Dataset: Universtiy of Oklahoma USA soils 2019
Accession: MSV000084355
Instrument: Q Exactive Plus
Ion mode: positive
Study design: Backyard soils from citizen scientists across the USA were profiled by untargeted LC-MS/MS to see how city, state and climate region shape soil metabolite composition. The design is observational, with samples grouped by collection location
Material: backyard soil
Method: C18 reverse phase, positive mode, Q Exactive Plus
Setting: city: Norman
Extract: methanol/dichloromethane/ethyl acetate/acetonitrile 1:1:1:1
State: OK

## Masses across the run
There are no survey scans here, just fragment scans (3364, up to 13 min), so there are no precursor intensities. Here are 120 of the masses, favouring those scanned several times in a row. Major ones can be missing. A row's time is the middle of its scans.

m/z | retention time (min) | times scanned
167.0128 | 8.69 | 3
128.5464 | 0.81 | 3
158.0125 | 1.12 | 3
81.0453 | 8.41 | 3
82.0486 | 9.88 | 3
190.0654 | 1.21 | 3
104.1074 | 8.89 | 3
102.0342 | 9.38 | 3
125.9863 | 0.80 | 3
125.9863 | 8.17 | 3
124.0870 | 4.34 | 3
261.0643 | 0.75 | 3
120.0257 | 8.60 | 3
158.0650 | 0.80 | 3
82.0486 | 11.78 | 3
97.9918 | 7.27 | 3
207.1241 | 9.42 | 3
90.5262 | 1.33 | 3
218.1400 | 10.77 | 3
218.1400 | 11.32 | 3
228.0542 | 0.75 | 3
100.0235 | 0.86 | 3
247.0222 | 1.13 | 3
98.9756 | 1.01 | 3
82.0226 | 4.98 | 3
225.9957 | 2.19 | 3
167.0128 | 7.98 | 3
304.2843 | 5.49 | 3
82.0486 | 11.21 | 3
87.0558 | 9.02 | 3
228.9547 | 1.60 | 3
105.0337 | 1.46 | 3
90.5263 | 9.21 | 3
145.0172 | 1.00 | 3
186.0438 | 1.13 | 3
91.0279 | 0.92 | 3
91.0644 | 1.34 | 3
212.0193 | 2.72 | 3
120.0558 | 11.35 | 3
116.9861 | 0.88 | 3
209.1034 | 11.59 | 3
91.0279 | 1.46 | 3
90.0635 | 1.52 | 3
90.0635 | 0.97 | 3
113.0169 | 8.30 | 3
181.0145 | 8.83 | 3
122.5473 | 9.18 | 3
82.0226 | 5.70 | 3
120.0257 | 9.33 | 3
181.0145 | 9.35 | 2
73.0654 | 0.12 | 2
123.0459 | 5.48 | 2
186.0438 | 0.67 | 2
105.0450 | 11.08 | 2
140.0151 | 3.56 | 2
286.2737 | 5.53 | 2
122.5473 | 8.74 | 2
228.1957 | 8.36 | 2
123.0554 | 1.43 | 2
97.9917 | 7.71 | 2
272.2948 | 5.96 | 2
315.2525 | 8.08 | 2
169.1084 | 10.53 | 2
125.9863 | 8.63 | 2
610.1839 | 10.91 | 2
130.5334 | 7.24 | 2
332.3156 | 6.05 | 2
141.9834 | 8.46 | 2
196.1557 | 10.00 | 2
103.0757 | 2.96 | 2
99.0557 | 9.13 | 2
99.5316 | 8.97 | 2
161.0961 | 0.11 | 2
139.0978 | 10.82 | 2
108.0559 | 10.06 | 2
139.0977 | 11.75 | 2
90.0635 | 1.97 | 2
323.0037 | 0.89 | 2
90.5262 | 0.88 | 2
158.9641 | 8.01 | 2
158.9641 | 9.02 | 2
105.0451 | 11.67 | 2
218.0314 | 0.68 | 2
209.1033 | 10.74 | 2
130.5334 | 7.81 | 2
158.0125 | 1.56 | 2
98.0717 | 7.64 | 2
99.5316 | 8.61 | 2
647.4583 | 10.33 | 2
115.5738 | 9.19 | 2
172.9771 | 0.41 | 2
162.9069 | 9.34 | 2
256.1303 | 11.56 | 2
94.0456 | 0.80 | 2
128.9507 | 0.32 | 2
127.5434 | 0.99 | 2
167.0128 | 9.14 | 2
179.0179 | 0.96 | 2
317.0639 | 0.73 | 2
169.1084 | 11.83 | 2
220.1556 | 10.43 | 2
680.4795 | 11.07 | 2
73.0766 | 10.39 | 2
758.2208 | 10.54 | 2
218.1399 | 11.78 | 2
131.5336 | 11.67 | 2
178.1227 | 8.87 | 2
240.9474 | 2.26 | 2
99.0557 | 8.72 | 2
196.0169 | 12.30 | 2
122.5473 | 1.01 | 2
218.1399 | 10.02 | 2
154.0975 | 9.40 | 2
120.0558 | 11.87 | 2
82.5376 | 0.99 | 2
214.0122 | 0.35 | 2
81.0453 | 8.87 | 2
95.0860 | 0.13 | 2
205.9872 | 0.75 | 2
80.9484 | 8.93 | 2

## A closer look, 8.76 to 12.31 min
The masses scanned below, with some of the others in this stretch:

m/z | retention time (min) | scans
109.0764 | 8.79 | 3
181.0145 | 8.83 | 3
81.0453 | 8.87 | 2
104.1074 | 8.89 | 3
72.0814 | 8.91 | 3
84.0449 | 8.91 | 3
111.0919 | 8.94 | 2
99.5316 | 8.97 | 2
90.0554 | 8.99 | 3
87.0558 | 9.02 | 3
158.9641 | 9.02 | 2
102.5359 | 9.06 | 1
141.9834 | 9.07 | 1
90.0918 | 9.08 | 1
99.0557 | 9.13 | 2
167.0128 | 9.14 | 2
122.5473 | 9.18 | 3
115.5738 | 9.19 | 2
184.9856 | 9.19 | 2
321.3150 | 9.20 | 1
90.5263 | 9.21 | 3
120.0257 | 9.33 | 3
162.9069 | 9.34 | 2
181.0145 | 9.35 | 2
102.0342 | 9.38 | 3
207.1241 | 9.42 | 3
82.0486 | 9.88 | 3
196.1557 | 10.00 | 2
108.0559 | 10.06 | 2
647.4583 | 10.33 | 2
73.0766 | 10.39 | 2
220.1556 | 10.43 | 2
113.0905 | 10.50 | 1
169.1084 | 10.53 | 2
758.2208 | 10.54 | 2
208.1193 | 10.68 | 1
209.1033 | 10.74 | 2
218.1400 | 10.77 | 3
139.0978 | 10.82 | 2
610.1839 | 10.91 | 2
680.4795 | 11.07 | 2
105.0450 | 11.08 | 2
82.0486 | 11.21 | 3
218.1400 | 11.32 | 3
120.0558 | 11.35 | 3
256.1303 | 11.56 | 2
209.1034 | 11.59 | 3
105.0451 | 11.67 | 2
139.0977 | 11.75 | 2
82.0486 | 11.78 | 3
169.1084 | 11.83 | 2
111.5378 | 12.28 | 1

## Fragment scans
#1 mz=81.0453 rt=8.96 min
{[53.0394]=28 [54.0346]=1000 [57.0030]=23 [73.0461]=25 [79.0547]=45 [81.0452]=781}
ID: Likely formula C4H4N2 ([M+H]+, ion C4H5N2+). Estimated probability 0.75.
Ranked candidates for C4H4N2 [M+H]+:
Pyrazine, c1cnccn1 (22%)
Pyrimidine, c1cncnc1 (16%)
Pyridazine, c1ccnnc1 (5%)
not listed (57%)
Assigned peaks:
81.0452 C4H5N2+ (precursor)
54.0346 C3H4N+ loss of HCN

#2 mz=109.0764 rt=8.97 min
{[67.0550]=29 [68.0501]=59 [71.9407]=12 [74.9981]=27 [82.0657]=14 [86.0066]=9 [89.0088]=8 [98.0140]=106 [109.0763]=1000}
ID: The ion is C6H9N2+.

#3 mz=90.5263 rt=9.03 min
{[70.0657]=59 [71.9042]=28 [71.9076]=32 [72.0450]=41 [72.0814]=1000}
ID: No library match. Formula: undetermined.

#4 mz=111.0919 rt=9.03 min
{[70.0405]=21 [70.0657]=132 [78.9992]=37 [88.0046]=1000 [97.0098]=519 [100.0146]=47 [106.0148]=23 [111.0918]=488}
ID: The ion is C6H11N2+. This scan alone may not settle the call. Much of the strong signal is not assigned to this ion.

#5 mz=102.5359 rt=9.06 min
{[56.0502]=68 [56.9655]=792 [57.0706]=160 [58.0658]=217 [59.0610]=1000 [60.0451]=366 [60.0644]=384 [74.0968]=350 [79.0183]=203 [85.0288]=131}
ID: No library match. Formula: undetermined.

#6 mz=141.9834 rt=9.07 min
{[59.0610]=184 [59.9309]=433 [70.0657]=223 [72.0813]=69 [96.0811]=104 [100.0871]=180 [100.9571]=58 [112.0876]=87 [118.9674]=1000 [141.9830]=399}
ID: Likely inorganic or metal-containing ion. This scan alone may not settle the call. Estimated probability 0.74.

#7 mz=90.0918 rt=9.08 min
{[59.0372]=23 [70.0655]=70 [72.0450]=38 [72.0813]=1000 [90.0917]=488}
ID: [M+H]+ of C4H11NO; a weak lead is Dimethylethanolamine, CN(C)CCO or something close to it. Estimated probability 0.50. Class: Organonitrogen compounds.
Ranked candidates for C4H11NO [M+H]+:
Dimethylethanolamine, CN(C)CCO (47%)
not listed (53%)
Assigned peaks:
90.0917 C4H12NO+ (precursor)
72.0813 C4H10N+ loss of H2O

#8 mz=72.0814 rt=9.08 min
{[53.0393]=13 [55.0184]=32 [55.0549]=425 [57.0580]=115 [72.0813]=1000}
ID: Tentative composition C4H10N+. Estimated probability 0.87.
Assigned peaks:
72.0813 C4H10N+ (precursor)
55.0549 C4H7+ loss of NH3

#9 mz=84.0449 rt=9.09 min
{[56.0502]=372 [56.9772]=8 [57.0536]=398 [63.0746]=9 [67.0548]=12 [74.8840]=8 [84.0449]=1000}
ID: Tentative composition C4H6NO+. This spectrum alone may not be enough to confirm it.

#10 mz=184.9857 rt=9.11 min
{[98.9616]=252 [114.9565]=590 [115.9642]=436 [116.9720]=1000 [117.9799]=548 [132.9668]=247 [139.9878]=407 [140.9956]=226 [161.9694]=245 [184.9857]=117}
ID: Likely inorganic or metal-containing ion. Estimated probability 0.80.

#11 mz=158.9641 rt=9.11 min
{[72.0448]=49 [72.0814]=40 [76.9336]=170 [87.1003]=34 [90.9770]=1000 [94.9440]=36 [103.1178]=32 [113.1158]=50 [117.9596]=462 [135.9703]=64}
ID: Likely salt cluster ion. Estimated probability 0.80.

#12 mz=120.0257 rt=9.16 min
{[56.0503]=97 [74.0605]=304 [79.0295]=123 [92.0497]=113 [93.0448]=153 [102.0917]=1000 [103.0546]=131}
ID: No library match. Formula: undetermined.

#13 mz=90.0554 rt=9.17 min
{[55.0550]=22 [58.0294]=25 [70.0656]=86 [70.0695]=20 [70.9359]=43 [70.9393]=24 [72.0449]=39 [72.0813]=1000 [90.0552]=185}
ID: The ion is C3H8NO2+. Much of the strong signal is not assigned to this ion.

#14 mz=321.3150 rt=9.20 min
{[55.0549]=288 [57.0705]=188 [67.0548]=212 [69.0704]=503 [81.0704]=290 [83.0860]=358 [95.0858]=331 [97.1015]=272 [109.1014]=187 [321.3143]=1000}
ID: Likely formula C22H42O2 ([M+H-H2O]+, ion C22H41O+). Estimated probability 0.86.
Assigned peaks:
321.3143 C22H41O+ (precursor)
109.1014 C8H13+
97.1015 C7H13+
95.0858 C7H11+
83.0860 C6H11+
81.0704 C6H9+
69.0704 C5H9+
67.0548 C5H7+
57.0705 C4H9+
55.0549 C4H7+

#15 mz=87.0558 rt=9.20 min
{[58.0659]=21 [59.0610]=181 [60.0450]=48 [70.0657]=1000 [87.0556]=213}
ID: Tentative composition C3H7N2O+. This spectrum alone may not be enough to confirm it.

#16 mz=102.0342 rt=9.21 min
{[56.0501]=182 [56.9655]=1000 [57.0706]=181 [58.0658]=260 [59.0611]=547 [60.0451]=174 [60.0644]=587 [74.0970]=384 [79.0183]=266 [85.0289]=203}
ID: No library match. Formula: undetermined.

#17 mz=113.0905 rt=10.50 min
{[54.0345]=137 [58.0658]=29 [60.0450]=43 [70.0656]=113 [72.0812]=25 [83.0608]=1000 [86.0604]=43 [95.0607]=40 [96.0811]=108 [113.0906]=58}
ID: Tentative composition C5H10N3+. The selected precursor is its M+1 isotope peak. Estimated probability 0.66.

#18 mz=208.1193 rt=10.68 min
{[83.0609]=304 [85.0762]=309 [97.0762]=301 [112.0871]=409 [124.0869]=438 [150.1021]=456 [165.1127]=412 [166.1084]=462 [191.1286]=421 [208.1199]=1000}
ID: Tentative composition C9H14N5O+. This ion alone may not settle the call. Estimated probability 0.90.
Assigned peaks:
208.1199 C9H14N5O+ (precursor)
166.1084 C7H12N5+ loss of C2H2O
165.1127 C8H13N4+ loss of HNCO
150.1021 C8H12N3+ loss of CH2N2O
124.0869 C6H10N3+ loss of C3H4N2O
112.0871 C5H10N3+ loss of C4H4N2O
97.0762 C5H9N2+
85.0762 C4H9N2+
83.0609 C4H7N2+

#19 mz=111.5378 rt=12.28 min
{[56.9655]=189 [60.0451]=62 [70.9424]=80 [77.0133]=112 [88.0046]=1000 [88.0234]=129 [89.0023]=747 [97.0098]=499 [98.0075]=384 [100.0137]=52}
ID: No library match. Formula: undetermined.

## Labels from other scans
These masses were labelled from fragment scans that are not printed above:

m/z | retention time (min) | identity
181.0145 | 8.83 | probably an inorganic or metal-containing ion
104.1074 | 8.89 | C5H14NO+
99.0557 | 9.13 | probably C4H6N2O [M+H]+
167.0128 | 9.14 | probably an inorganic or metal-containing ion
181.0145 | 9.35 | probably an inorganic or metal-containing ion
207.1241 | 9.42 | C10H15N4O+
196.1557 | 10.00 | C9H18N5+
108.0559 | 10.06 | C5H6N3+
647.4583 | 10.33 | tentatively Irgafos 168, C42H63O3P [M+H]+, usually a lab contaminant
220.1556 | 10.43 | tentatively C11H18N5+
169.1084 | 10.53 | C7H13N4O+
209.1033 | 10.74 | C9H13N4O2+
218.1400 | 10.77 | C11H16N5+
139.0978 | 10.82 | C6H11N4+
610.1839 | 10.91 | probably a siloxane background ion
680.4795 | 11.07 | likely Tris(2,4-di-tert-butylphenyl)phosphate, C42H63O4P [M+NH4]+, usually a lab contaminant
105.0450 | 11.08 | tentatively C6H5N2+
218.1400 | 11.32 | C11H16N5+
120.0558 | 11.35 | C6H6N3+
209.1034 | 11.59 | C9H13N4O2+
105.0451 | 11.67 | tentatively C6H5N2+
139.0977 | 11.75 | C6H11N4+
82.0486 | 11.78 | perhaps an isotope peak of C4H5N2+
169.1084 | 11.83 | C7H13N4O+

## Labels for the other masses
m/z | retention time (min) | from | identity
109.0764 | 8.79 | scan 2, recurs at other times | probably C6H9N2+ (perhaps background, or a peak's tail)
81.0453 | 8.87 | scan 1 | probably C4H4N2 [M+H]+
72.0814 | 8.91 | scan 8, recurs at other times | tentatively C4H10N+ (perhaps background, or a peak's tail)
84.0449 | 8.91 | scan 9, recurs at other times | tentatively C4H6NO+ (perhaps background, or a peak's tail)
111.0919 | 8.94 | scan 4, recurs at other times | probably C6H11N2+ (the spectrum may be mixed) (perhaps background, or a peak's tail)
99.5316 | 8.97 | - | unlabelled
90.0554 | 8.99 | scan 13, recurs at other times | probably C3H8NO2+ (the spectrum may be mixed) (perhaps background, or a peak's tail)
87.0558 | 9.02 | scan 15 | tentatively C3H7N2O+
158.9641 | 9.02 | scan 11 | probably a salt cluster ion
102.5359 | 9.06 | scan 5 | unlabelled
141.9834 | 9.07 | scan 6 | probably an inorganic or metal-containing ion
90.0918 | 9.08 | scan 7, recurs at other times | tentatively Dimethylethanolamine or an isomer, C4H11NO [M+H]+ (perhaps background, or a peak's tail)
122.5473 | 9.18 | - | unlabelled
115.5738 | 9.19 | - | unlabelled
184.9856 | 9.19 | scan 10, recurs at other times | probably an inorganic or metal-containing ion (perhaps background, or a peak's tail)
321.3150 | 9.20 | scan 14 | probably C22H42O2 [M+H-H2O]+
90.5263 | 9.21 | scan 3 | unlabelled
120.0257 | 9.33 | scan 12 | unlabelled
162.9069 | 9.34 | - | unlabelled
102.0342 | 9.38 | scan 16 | unlabelled
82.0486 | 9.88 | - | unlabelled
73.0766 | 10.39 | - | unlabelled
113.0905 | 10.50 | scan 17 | perhaps an isotope peak of C5H10N3+
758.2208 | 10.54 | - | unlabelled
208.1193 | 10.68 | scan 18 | tentatively C9H14N5O+
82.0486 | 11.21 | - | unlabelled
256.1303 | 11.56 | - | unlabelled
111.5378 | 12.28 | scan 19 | unlabelled